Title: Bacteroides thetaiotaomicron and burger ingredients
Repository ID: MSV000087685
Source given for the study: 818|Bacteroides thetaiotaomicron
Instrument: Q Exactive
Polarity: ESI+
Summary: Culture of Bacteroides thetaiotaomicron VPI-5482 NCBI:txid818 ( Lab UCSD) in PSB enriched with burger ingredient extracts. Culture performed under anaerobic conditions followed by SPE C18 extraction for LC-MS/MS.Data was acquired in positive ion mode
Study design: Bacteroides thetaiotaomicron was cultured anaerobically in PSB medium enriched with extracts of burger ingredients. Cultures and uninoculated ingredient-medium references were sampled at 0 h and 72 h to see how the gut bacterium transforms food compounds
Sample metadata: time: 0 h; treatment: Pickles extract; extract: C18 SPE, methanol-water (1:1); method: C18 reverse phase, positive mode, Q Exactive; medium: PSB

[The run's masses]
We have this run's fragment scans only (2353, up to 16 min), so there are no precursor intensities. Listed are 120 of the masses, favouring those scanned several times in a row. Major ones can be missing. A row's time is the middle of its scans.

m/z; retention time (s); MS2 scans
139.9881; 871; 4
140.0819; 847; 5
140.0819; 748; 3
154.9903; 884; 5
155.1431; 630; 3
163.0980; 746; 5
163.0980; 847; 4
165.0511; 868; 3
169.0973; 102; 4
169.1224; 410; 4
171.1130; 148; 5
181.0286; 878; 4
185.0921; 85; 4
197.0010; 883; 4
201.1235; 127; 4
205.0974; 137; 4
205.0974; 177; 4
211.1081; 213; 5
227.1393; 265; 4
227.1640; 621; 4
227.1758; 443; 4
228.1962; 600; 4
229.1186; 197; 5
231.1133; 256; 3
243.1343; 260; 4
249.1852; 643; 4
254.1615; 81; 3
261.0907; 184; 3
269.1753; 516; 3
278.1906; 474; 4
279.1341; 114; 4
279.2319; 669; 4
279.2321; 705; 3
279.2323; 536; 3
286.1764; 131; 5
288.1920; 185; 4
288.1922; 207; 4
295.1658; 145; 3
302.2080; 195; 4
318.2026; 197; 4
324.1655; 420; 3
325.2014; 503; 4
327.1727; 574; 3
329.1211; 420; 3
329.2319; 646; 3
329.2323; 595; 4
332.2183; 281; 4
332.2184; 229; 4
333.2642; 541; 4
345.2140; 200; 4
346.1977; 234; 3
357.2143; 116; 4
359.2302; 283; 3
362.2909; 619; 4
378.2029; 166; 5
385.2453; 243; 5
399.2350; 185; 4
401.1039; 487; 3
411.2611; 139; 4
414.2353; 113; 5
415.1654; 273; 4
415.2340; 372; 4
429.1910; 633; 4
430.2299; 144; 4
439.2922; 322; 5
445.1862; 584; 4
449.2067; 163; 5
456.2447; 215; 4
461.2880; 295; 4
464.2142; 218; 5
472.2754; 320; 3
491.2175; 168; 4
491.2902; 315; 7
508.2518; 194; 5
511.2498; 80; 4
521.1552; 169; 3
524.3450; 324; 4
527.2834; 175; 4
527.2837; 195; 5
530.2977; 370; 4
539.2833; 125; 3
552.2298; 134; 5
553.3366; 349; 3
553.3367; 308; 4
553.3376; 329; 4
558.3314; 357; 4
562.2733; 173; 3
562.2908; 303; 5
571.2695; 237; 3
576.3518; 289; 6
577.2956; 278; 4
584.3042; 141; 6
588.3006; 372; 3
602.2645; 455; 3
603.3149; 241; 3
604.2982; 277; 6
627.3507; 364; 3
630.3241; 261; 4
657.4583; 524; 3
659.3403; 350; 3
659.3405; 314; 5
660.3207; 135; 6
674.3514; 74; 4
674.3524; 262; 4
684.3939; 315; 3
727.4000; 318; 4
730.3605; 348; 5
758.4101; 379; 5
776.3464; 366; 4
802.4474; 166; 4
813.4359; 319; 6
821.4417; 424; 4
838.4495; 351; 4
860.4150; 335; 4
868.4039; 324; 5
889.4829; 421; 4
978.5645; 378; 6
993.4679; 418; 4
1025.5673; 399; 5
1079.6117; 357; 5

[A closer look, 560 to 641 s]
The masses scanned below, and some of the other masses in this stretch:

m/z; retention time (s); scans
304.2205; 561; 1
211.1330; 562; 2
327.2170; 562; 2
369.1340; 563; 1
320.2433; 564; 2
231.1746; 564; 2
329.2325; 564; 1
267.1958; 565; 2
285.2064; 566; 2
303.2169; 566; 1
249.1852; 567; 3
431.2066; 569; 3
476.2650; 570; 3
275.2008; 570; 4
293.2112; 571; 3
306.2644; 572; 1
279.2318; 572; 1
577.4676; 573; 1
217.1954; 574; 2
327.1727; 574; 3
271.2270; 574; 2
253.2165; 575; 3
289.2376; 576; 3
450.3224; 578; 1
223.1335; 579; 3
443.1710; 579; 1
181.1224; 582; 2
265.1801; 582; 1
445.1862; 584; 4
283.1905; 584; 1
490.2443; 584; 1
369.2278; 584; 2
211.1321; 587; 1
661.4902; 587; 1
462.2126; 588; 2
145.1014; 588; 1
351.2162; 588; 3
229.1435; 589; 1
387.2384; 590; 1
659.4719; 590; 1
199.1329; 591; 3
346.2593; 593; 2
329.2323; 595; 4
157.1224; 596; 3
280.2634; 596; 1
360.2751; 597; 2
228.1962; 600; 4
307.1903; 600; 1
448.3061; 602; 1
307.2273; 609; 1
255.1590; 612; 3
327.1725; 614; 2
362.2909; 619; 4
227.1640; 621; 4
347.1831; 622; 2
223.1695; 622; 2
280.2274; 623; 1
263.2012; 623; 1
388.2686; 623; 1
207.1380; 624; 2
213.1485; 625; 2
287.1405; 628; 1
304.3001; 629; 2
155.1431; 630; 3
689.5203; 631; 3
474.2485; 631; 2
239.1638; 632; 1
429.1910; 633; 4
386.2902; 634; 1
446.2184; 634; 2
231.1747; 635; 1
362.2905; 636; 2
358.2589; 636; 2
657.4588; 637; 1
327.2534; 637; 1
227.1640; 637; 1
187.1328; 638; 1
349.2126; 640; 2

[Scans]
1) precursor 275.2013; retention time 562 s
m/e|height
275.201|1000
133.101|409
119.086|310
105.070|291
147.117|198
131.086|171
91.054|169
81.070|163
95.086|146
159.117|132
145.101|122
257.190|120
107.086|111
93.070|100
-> The ion is C18H27O2+. Class: Fatty Acyls.
Assigned peaks: 275.201 C18H27O2+ (precursor) | 257.190 C18H25O+ (loss of H2O) | 159.117 C12H15+ | 147.117 C11H15+ | 145.101 C11H13+ | 133.101 C10H13+ | 131.086 C10H11+ | 119.086 C9H11+ | 107.086 C8H11+ | 105.070 C8H9+ | 95.086 C7H11+ | 93.070 C7H9+ | 91.054 C7H7+ | 81.070 C6H9+

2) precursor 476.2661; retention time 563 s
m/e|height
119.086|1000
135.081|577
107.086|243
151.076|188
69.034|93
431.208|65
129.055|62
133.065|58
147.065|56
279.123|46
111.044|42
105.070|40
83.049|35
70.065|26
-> Tentative composition C26H38NO7+.
Assigned peaks: 431.208 C24H31O7+ (loss of C2H7N) | 279.123 C15H19O5+ | 151.076 C9H11O2+ | 147.065 C6H11O4+ | 135.081 C9H11O+ | 133.065 C9H9O+ | 129.055 C6H9O3+ | 119.086 C9H11+ | 111.044 C6H7O2+ | 107.086 C8H11+ | 105.070 C8H9+ | 69.034 C4H5O+

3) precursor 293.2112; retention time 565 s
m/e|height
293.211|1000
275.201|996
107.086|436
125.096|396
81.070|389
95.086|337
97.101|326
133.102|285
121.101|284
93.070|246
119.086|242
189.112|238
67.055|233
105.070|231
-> The ion is C18H29O3+. Class: Fatty Acyls. May be an in-source fragment.
Assigned peaks: 293.211 C18H29O3+ (precursor) | 275.201 C18H27O2+ (loss of H2O) | 133.102 C10H13+ | 125.096 C8H13O+ | 121.101 C9H13+ | 119.086 C9H11+ | 107.086 C8H11+ | 105.070 C8H9+ | 97.101 C7H13+ | 95.086 C7H11+ | 93.070 C7H9+ | 81.070 C6H9+ | 67.055 C5H7+

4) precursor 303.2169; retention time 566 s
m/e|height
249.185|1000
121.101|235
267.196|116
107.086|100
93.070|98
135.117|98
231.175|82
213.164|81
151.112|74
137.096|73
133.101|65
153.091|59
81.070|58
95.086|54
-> Ion C16H31O5+, likely [M+H]+ of C16H30O5; structure open. Class: Fatty Acyls.
Assigned peaks: 267.196 C16H27O3+ (loss of 2 H2O) | 249.185 C16H25O2+ (loss of 3 H2O) | 231.175 C16H23O+ | 213.164 C16H21+ | 153.091 C9H13O2+ | 151.112 C10H15O+ | 137.096 C9H13O+ | 135.117 C10H15+ | 133.101 C10H13+ | 121.101 C9H13+ | 107.086 C8H11+ | 95.086 C7H11+ | 93.070 C7H9+ | 81.070 C6H9+

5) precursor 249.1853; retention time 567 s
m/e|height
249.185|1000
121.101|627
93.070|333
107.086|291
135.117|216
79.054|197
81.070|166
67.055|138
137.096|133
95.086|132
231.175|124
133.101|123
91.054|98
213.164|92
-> The ion is C16H25O2+.
Assigned peaks: 249.185 C16H25O2+ (precursor) | 231.175 C16H23O+ (loss of H2O) | 213.164 C16H21+ (loss of 2 H2O) | 137.096 C9H13O+ | 135.117 C10H15+ | 133.101 C10H13+ | 121.101 C9H13+ | 107.086 C8H11+ | 95.086 C7H11+ | 93.070 C7H9+ | 91.054 C7H7+ | 81.070 C6H9+ | 79.054 C6H7+ | 67.055 C5H7+

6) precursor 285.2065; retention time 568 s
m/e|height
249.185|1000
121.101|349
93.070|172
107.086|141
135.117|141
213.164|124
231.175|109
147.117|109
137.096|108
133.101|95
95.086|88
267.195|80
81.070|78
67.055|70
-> Elutes with scan 4, and the two masses fit one molecule, C16H30O5, as [M+H]+ there and [M+H-H2O]+ here. The ion is then C16H29O4+.
Assigned peaks: 267.195 C16H27O3+ (loss of H2O) | 249.185 C16H25O2+ (loss of 2 H2O) | 231.175 C16H23O+ (loss of 3 H2O) | 213.164 C16H21+ | 147.117 C11H15+ | 137.096 C9H13O+ | 135.117 C10H15+ | 133.101 C10H13+ | 121.101 C9H13+ | 107.086 C8H11+ | 95.086 C7H11+ | 93.070 C7H9+ | 81.070 C6H9+ | 67.055 C5H7+

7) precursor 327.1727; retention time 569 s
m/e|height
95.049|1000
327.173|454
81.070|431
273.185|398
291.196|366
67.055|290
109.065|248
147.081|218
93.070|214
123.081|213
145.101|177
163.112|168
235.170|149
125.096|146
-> Precursor loses HCl to 291.196. Low-mass fragments fit 163.112 C11H15O+, 145.101 C11H13+, 125.096 C8H13O+, 123.081 C8H11O+, 109.065 C7H9O+, 95.049 C6H7O+, 93.070 C7H9+, 81.070 C6H9+, 67.055 C5H7+. Formula candidates: C18H28ClO3+, score 0.09. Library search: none.

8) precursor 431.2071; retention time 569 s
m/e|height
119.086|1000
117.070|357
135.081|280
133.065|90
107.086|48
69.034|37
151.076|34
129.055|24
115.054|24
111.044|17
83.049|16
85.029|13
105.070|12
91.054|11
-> Tentative composition C24H31O7+.
Assigned peaks: 135.081 C9H11O+ | 133.065 C9H9O+ | 119.086 C9H11+ | 117.070 C9H9+ | 107.086 C8H11+

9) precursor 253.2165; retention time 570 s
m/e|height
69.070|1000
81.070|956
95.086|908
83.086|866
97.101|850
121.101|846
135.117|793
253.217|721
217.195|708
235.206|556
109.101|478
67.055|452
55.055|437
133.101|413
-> The ion is C16H29O2+. Class: Fatty Acyls.
Assigned peaks: 253.217 C16H29O2+ (precursor) | 235.206 C16H27O+ (loss of H2O) | 217.195 C16H25+ (loss of 2 H2O) | 135.117 C10H15+ | 133.101 C10H13+ | 121.101 C9H13+ | 109.101 C8H13+ | 97.101 C7H13+ | 95.086 C7H11+ | 83.086 C6H11+ | 81.070 C6H9+ | 69.070 C5H9+ | 67.055 C5H7+ | 55.055 C4H7+

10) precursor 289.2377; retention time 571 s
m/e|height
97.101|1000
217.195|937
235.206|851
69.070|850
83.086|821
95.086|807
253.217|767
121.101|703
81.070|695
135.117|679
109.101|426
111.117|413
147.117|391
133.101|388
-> Ion C16H33O4+, likely [M+H]+ of C16H32O4; structure open. Class: Fatty Acyls.
Candidates for C16H32O4 [M+H]+, with the chance of each: 10,16-dihydroxyhexadecanoic acid, O=C(O)CCCCCCCCC(O)CCCCCCO 0.13 | 9,16-dihydroxy-palmitic acid, O=C(O)CCCCCCCC(O)CCCCCCCO 0.05 | 11,16-dihydroxyhexadecanoic acid, O=C(O)CCCCCCCCCC(O)CCCCCO 0.03 | other 0.79
Assigned peaks: 253.217 C16H29O2+ (loss of 2 H2O) | 235.206 C16H27O+ (loss of 3 H2O) | 217.195 C16H25+ | 147.117 C11H15+ | 135.117 C10H15+ | 133.101 C10H13+ | 121.101 C9H13+ | 111.117 C8H15+ | 109.101 C8H13+ | 97.101 C7H13+ | 95.086 C7H11+ | 83.086 C6H11+ | 81.070 C6H9+ | 69.070 C5H9+

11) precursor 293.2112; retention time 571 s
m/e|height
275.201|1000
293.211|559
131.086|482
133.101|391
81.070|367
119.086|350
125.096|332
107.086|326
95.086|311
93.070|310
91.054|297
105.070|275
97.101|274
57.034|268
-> The ion is C18H29O3+.
Candidates, with the chance of each: FA 18:4+1O, CCC=CCC1C(=O)C=CC1CCCCCCCC(=O)O as [M+H]+ 0.07 | 8-[2-hydroxy-5-(3-oxopent-1-enyl)cyclopentyl]octanoic acid, CCC(=O)C=CC1CCC(O)C1CCCCCCCC(=O)O as [M+H-H2O]+ 0.05 | other 0.88
Assigned peaks: 293.211 C18H29O3+ (precursor) | 275.201 C18H27O2+ (loss of H2O) | 133.101 C10H13+ | 131.086 C10H11+ | 125.096 C8H13O+ | 119.086 C9H11+ | 107.086 C8H11+ | 105.070 C8H9+ | 97.101 C7H13+ | 95.086 C7H11+ | 93.070 C7H9+ | 91.054 C7H7+ | 81.070 C6H9+ | 57.034 C3H5O+

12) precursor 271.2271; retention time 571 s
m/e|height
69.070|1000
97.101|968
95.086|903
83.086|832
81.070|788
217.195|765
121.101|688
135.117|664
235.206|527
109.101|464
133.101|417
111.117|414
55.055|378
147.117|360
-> Appears at about the same time as scan 10, and together they fit one molecule, C16H32O4, as [M+H]+ there and [M+H-H2O]+ here. The ion is then C16H31O3+.
Assigned peaks: 235.206 C16H27O+ (loss of 2 H2O) | 217.195 C16H25+ (loss of 3 H2O) | 147.117 C11H15+ | 135.117 C10H15+ | 133.101 C10H13+ | 121.101 C9H13+ | 111.117 C8H15+ | 109.101 C8H13+ | 97.101 C7H13+ | 95.086 C7H11+ | 83.086 C6H11+ | 81.070 C6H9+ | 69.070 C5H9+ | 55.055 C4H7+

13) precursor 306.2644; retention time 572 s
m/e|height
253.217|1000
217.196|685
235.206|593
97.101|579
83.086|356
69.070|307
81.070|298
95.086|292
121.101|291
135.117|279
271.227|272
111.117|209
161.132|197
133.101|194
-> Elutes with scan 10, and together they fit one molecule, C16H32O4, as [M+H]+ there and [M+NH4]+ here. [M+NH4]+ of C16H32O4; a weak lead is 8,16-dihydroxyhexadecanoic acid, O=C(O)CCCCCCC(O)CCCCCCCCO or something close to it.
Assigned peaks: 271.227 C16H31O3+ (loss of H2O + NH3) | 253.217 C16H29O2+ (loss of 2 H2O + NH3) | 235.206 C16H27O+ | 217.196 C16H25+ | 161.132 C12H17+ | 135.117 C10H15+ | 133.101 C10H13+ | 121.101 C9H13+ | 111.117 C8H15+ | 97.101 C7H13+ | 95.086 C7H11+ | 83.086 C6H11+ | 81.070 C6H9+ | 69.070 C5H9+

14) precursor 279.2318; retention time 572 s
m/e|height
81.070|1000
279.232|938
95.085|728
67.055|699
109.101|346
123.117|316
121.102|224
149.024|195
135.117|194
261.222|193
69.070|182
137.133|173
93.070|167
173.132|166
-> [M+H]+ of FA 18:3, C18H30O2; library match, given at the level the spectrum supports. Double-bond position and branching are not determined. (fatty acid).
Assigned peaks: 279.232 C18H31O2+ (precursor) | 261.222 C18H29O+ (loss of H2O) | 137.133 C10H17+ | 135.117 C10H15+ | 123.117 C9H15+ | 121.102 C9H13+ | 109.101 C8H13+ | 95.085 C7H11+ | 93.070 C7H9+ | 81.070 C6H9+ | 69.070 C5H9+ | 67.055 C5H7+

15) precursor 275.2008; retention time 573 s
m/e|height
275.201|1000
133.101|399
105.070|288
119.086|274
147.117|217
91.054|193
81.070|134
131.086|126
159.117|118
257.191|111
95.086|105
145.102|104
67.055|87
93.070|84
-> The ion is C18H27O2+. Class: Fatty Acyls.
Assigned peaks: 275.201 C18H27O2+ (precursor) | 257.191 C18H25O+ (loss of H2O) | 159.117 C12H15+ | 147.117 C11H15+ | 145.102 C11H13+ | 133.101 C10H13+ | 131.086 C10H11+ | 119.086 C9H11+ | 105.070 C8H9+ | 95.086 C7H11+ | 93.070 C7H9+ | 91.054 C7H7+ | 81.070 C6H9+ | 67.055 C5H7+

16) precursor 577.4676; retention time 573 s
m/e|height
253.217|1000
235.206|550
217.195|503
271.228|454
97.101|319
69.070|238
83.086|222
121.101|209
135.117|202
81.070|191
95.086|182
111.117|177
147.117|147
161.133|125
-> Comes out with scan 13, and the two masses fit one molecule, C16H32O4, as [M+NH4]+ there and [2M+H]+ here. So this ion is probably C32H65O8+.
Assigned peaks: 253.217 C16H29O2+ | 235.206 C16H27O+ | 217.195 C16H25+ | 161.133 C12H17+ | 147.117 C11H15+ | 135.117 C10H15+ | 121.101 C9H13+ | 111.117 C8H15+ | 97.101 C7H13+ | 95.086 C7H11+ | 83.086 C6H11+ | 81.070 C6H9+ | 69.070 C5H9+

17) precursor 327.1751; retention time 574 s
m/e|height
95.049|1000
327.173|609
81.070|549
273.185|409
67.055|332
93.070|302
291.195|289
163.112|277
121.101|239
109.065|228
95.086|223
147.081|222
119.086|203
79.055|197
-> Low-mass fragments fit 163.112 C11H15O+, 121.101 C9H13+, 119.086 C9H11+, 109.065 C7H9O+, 95.086 C7H11+, 95.049 C6H7O+, 93.070 C7H9+, 81.070 C6H9+, 79.055 C6H7+, 67.055 C5H7+. No confident formula. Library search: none.

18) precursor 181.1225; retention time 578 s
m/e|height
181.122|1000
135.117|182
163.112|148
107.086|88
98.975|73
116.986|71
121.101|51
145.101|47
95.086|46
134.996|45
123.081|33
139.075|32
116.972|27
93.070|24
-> Likely Dihydroactinidiolide, CC1(C)CCCC2(C)OC(=O)C=C12 (C11H16O2, [M+H]+).
Candidates for C11H16O2 [M+H]+, with the chance of each: Dihydroactinidiolide, CC1(C)CCCC2(C)OC(=O)C=C12 0.81 | other 0.19
Assigned peaks: 181.122 C11H17O2+ (precursor) | 163.112 C11H15O+ (loss of H2O) | 145.101 C11H13+ (loss of 2 H2O) | 139.075 C8H11O2+ (loss of C3H6) | 135.117 C10H15+ (loss of CH2O2) | 123.081 C8H11O+ (loss of C3H6O) | 121.101 C9H13+ (loss of C2H4O2) | 107.086 C8H11+ (loss of C3H6O2) | 95.086 C7H11+ (loss of C4H6O2) | 93.070 C7H9+ (loss of C4H8O2)

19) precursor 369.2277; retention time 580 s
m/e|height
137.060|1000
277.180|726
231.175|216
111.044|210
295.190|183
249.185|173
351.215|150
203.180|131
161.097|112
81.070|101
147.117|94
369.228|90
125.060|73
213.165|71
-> The ion is C20H33O6+.
Assigned peaks: 369.228 C20H33O6+ (precursor) | 295.190 C17H27O4+ (loss of C3H6O2) | 277.180 C17H25O3+ (loss of C3H8O3) | 249.185 C16H25O2+ | 231.175 C16H23O+ | 203.180 C15H23+ | 161.097 C11H13O+ | 147.117 C11H15+ | 137.060 C8H9O2+ | 125.060 C7H9O2+ | 111.044 C6H7O2+ | 81.070 C6H9+

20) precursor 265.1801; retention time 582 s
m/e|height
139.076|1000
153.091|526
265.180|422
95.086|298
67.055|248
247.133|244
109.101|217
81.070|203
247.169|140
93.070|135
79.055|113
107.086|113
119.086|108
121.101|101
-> The ion is C16H25O3+. May be an in-source fragment.
Assigned peaks: 265.180 C16H25O3+ (precursor) | 247.169 C16H23O2+ (loss of H2O) | 153.091 C9H13O2+ | 139.076 C8H11O2+ | 121.101 C9H13+ | 119.086 C9H11+ | 109.101 C8H13+ | 107.086 C8H11+ | 95.086 C7H11+ | 93.070 C7H9+ | 81.070 C6H9+ | 79.055 C6H7+ | 67.055 C5H7+

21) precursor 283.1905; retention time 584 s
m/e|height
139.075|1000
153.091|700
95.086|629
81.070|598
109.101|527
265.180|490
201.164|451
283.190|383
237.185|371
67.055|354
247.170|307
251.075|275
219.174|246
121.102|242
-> The ion is C16H27O4+.
Assigned peaks: 283.190 C16H27O4+ (precursor) | 265.180 C16H25O3+ (loss of H2O) | 247.170 C16H23O2+ (loss of 2 H2O) | 237.185 C15H25O2+ (loss of CH2O2) | 219.174 C15H23O+ (loss of CH2O2 + H2O) | 201.164 C15H21+ | 153.091 C9H13O2+ | 139.075 C8H11O2+ | 121.102 C9H13+ | 109.101 C8H13+ | 95.086 C7H11+ | 81.070 C6H9+ | 67.055 C5H7+

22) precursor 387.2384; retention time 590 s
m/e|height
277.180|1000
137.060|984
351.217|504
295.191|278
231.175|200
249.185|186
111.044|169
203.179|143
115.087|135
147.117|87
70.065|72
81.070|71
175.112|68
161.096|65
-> Ion C20H35O7+, likely [M+H]+ of C20H34O7; structure open.
Candidates for C20H34O7 [M+H]+, with the chance of each: CC1=C(C)C(O)(CCCCCCCCCCC(=O)OCC(O)CO)OC1=O (in silico) 0.15 | other 0.85
Assigned peaks: 351.217 C20H31O5+ (loss of 2 H2O) | 295.191 C17H27O4+ (loss of C3H8O3) | 277.180 C17H25O3+ | 249.185 C16H25O2+ | 203.179 C15H23+ | 175.112 C12H15O+ | 161.096 C11H13O+ | 147.117 C11H15+ | 137.060 C8H9O2+ | 111.044 C6H7O2+ | 81.070 C6H9+

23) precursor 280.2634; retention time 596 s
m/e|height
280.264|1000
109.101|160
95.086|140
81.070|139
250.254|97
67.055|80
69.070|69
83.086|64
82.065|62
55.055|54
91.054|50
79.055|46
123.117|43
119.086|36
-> A weak lead: SPB 18:2;O2, C18H35NO2, [M+H-H2O]+.
Assigned peaks: 280.264 C18H34NO+ (precursor) | 250.254 C17H32N+ (loss of CH2O) | 123.117 C9H15+ | 119.086 C9H11+ | 109.101 C8H13+ | 95.086 C7H11+ | 91.054 C7H7+ | 83.086 C6H11+ | 82.065 C5H8N+ | 81.070 C6H9+ | 79.055 C6H7+ | 69.070 C5H9+ | 67.055 C5H7+ | 55.055 C4H7+

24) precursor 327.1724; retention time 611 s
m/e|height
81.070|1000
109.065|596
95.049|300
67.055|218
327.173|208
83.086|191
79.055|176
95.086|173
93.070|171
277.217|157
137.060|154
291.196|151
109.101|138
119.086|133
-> Formula candidates: C17H28O4P+, score 0.52. The first would be C17H27O4P as [M+H]+. Under C17H28O4P+: fragments: 119.086 C9H11+, 109.101 C8H13+, 109.065 C7H9O+, 95.086 C7H11+, 95.049 C6H7O+, 93.070 C7H9+, 83.086 C6H11+, 81.070 C6H9+, 79.055 C6H7+, 67.055 C5H7+. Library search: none.

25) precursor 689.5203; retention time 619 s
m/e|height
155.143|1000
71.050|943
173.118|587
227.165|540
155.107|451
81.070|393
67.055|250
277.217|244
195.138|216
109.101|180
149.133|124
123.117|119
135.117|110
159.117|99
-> Tentative composition C38H73O10+.
Assigned peaks: 277.217 C18H29O2+ | 227.165 C13H23O3+ | 195.138 C12H19O2+ | 173.118 C9H17O3+ | 159.117 C12H15+ | 155.143 C10H19O+ | 155.107 C9H15O2+ | 149.133 C11H17+ | 135.117 C10H15+ | 123.117 C9H15+ | 109.101 C8H13+ | 81.070 C6H9+ | 71.050 C4H7O+ | 67.055 C5H7+

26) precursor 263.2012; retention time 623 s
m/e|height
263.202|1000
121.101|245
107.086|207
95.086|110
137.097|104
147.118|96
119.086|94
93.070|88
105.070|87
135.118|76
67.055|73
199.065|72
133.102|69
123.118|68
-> Low-mass fragments fit 147.118 C11H15+, 137.097 C9H13O+, 133.102 C10H13+, 121.101 C9H13+, 119.086 C9H11+, 107.086 C8H11+, 105.070 C8H9+, 95.086 C7H11+, 93.070 C7H9+, 67.055 C5H7+. No confident formula. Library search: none.

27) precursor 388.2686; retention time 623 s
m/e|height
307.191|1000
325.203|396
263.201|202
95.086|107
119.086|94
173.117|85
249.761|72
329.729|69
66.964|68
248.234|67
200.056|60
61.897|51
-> Low-mass fragments fit 119.086 C9H11+, 95.086 C7H11+. No confident formula. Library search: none.

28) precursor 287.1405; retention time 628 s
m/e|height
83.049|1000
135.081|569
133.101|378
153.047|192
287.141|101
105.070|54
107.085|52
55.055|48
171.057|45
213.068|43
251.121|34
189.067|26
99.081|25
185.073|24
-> Formula candidates: C14H24O4P+, score 0.89. The first would be C14H23O4P as [M+H]+. Under C14H24O4P+: peaks explained: 213.068 C10H14O3P+, 135.081 C9H11O+, 133.101 C10H13+, 107.085 C8H11+, 105.070 C8H9+, 83.049 C5H7O+, 55.055 C4H7+. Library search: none.

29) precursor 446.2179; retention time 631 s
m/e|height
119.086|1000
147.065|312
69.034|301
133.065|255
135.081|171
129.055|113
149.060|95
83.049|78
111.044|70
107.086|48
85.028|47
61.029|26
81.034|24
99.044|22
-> Tentative composition C24H32NO7+. This ion alone may not settle the call.
Assigned peaks: 149.060 C9H9O2+ | 147.065 C6H11O4+ | 135.081 C9H11O+ | 133.065 C9H9O+ | 129.055 C6H9O3+ | 119.086 C9H11+ | 111.044 C6H7O2+ | 107.086 C8H11+ | 85.028 C4H5O2+ | 83.049 C5H7O+ | 69.034 C4H5O+

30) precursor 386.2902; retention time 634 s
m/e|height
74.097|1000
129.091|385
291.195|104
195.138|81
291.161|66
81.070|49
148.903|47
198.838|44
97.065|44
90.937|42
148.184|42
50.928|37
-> Formula candidates: C21H40NO5+, score 0.81. The first would be C21H39NO5 as [M+H]+. Under C21H40NO5+: fragments: 291.195 C18H27O3+, 195.138 C12H19O2+, 129.091 C7H13O2+, 97.065 C6H9O+, 81.070 C6H9+, 74.097 C4H12N+. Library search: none.

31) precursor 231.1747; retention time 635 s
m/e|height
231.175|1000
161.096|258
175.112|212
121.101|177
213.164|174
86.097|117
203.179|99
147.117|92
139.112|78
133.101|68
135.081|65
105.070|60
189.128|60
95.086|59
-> Precursor loses H2O to 213.164, CO to 203.179, C3H6 to 189.128, C4H8 to 175.112. Low-mass fragments fit 147.117 C11H15+, 139.112 C9H15O+, 135.081 C9H11O+, 133.101 C10H13+, 121.101 C9H13+, 105.070 C8H9+, 95.086 C7H11+. No confident formula. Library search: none.

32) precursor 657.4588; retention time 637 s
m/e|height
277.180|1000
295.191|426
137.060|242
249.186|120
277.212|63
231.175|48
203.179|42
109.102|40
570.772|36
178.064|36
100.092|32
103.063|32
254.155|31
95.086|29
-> Formula candidates: C37H61N4O6+, score 0.15. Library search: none.

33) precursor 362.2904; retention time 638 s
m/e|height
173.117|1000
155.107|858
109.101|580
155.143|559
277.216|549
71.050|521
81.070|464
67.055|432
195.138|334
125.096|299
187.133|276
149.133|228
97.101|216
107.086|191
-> Ion C19H40NO5+, likely [M+NH4]+ of C19H36O5; structure open. Class: Fatty Acyls.
Assigned peaks: 277.216 C18H29O2+ | 195.138 C12H19O2+ | 187.133 C10H19O3+ | 173.117 C9H17O3+ | 155.143 C10H19O+ | 155.107 C9H15O2+ | 149.133 C11H17+ | 125.096 C8H13O+ | 109.101 C8H13+ | 107.086 C8H11+ | 97.101 C7H13+ | 81.070 C6H9+ | 71.050 C4H7O+ | 67.055 C5H7+

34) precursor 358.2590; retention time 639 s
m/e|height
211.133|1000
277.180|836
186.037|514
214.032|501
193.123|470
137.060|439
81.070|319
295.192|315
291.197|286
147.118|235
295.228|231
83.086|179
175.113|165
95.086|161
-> Ion C19H36NO5+, likely [M+NH4]+ of C19H32O5; structure open.
Assigned peaks: 295.228 C18H31O3+ (loss of CH5NO2) | 291.197 C18H27O3+ | 277.180 C17H25O3+ | 211.133 C12H19O3+ | 193.123 C12H17O2+ | 175.113 C12H15O+ | 147.118 C11H15+ | 137.060 C8H9O2+ | 95.086 C7H11+ | 83.086 C6H11+ | 81.070 C6H9+

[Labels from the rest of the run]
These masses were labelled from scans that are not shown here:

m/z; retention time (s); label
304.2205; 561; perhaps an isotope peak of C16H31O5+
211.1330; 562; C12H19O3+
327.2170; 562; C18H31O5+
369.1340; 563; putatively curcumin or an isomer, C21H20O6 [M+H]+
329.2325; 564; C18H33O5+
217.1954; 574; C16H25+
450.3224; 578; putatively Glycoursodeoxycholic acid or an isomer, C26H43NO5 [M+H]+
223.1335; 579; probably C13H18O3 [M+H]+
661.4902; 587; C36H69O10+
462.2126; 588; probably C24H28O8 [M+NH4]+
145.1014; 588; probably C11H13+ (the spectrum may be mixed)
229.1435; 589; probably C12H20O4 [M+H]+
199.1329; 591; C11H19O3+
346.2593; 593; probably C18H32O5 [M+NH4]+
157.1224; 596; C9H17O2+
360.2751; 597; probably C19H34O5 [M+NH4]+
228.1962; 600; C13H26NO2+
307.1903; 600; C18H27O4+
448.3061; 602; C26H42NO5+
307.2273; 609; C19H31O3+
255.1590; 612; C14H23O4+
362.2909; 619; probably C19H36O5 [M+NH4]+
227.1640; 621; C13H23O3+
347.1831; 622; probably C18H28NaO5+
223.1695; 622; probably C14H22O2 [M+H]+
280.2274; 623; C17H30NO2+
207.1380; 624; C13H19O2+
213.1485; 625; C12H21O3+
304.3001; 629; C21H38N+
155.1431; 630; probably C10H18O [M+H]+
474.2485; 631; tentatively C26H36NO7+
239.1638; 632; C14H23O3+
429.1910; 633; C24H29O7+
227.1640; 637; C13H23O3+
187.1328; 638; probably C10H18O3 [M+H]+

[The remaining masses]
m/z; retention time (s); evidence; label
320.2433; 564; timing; probably [M+NH4]+ of the molecule that gives 303.2169 (C16H30O5)
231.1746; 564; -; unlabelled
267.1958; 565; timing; probably [M+H-2H2O]+ of the molecule that gives 303.2169 (C16H30O5)
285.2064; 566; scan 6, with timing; probably [M+H-H2O]+ of the molecule that gives 303.2169 (C16H30O5)
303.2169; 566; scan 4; probably C16H30O5 [M+H]+
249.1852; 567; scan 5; C16H25O2+
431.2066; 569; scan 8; tentatively C24H31O7+
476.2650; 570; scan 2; tentatively C26H38NO7+
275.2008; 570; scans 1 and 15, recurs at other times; C18H27O2+ (perhaps background, or a peak's tail)
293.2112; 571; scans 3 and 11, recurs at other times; C18H29O3+ (perhaps background, or a peak's tail)
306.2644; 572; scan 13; tentatively 8,16-dihydroxyhexadecanoic acid or an isomer, C16H32O4 [M+NH4]+
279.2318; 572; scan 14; putatively FA 18:3, C18H30O2 [M+H]+
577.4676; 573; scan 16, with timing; probably [2M+H]+ of the molecule that gives 306.2644 (tentatively 8,16-dihydroxyhexadecanoic acid or an isomer)
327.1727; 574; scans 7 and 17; unlabelled
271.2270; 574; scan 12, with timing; probably [M+H-H2O]+ of the molecule that gives 306.2644 (tentatively 8,16-dihydroxyhexadecanoic acid or an isomer)
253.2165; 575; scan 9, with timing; probably [M+H-2H2O]+ of the molecule that gives 306.2644 (tentatively 8,16-dihydroxyhexadecanoic acid or an isomer)
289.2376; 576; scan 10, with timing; probably [M+H]+ of the molecule that gives 306.2644 (tentatively 8,16-dihydroxyhexadecanoic acid or an isomer)
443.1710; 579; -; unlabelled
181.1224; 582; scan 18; likely Dihydroactinidiolide, C11H16O2 [M+H]+
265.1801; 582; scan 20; C16H25O3+
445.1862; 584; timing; probably [M+H]+ of the molecule that gives 462.2126 (C24H28O8)
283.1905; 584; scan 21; C16H27O4+
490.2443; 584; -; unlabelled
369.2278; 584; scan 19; C20H33O6+
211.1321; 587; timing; probably [M+H-H2O]+ of the molecule that gives 229.1435 (C12H20O4)
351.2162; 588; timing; probably [M+H-2H2O]+ of the molecule that gives 387.2384 (C20H34O7)
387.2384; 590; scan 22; probably C20H34O7 [M+H]+
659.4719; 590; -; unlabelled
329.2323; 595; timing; probably [M+H]+ of the molecule that gives 346.2593 (C18H32O5)
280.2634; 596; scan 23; tentatively SPB 18:2;O2, C18H35NO2 [M+H-H2O]+
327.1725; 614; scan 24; unlabelled
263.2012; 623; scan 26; unlabelled
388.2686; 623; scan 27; unlabelled
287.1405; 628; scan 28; unlabelled
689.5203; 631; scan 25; tentatively C38H73O10+
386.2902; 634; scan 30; unlabelled
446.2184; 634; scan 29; tentatively C24H32NO7+
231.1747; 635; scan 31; unlabelled
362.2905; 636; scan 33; probably C19H36O5 [M+NH4]+
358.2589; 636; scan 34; probably C19H32O5 [M+NH4]+
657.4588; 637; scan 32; unlabelled
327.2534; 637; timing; probably [M+H-H2O]+ of the molecule that gives 362.2905 (C19H36O5)
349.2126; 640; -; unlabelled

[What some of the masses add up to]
- At 566 s, 4 masses probably come from one molecule, C16H30O5: 303.2169 [M+H]+, 320.2433 [M+NH4]+, 285.2064 [M+H-H2O]+ and 267.1958 [M+H-2H2O]+.
- At 572 s, 5 masses probably come from one molecule, tentatively 8,16-dihydroxyhexadecanoic acid or an isomer (C16H32O4): 306.2644 [M+NH4]+, 289.2376 [M+H]+, 271.2270 [M+H-H2O]+, 253.2165 [M+H-2H2O]+ and 577.4676 [2M+H]+.
- At 588 s, 2 masses probably come from one molecule, C24H28O8: 462.2126 [M+NH4]+ and 445.1862 [M+H]+.
- At 589 s, 2 masses probably come from one molecule, C12H20O4: 229.1435 [M+H]+ and 211.1321 [M+H-H2O]+.
- At 590 s, 2 masses probably come from one molecule, C20H34O7: 387.2384 [M+H]+ and 351.2162 [M+H-2H2O]+.
- At 593 s, 2 masses probably come from one molecule, C18H32O5: 346.2593 [M+NH4]+ and 329.2323 [M+H]+.
- At 636 s, 2 masses probably come from one molecule, C19H36O5: 362.2905 [M+NH4]+ and 327.2534 [M+H-H2O]+.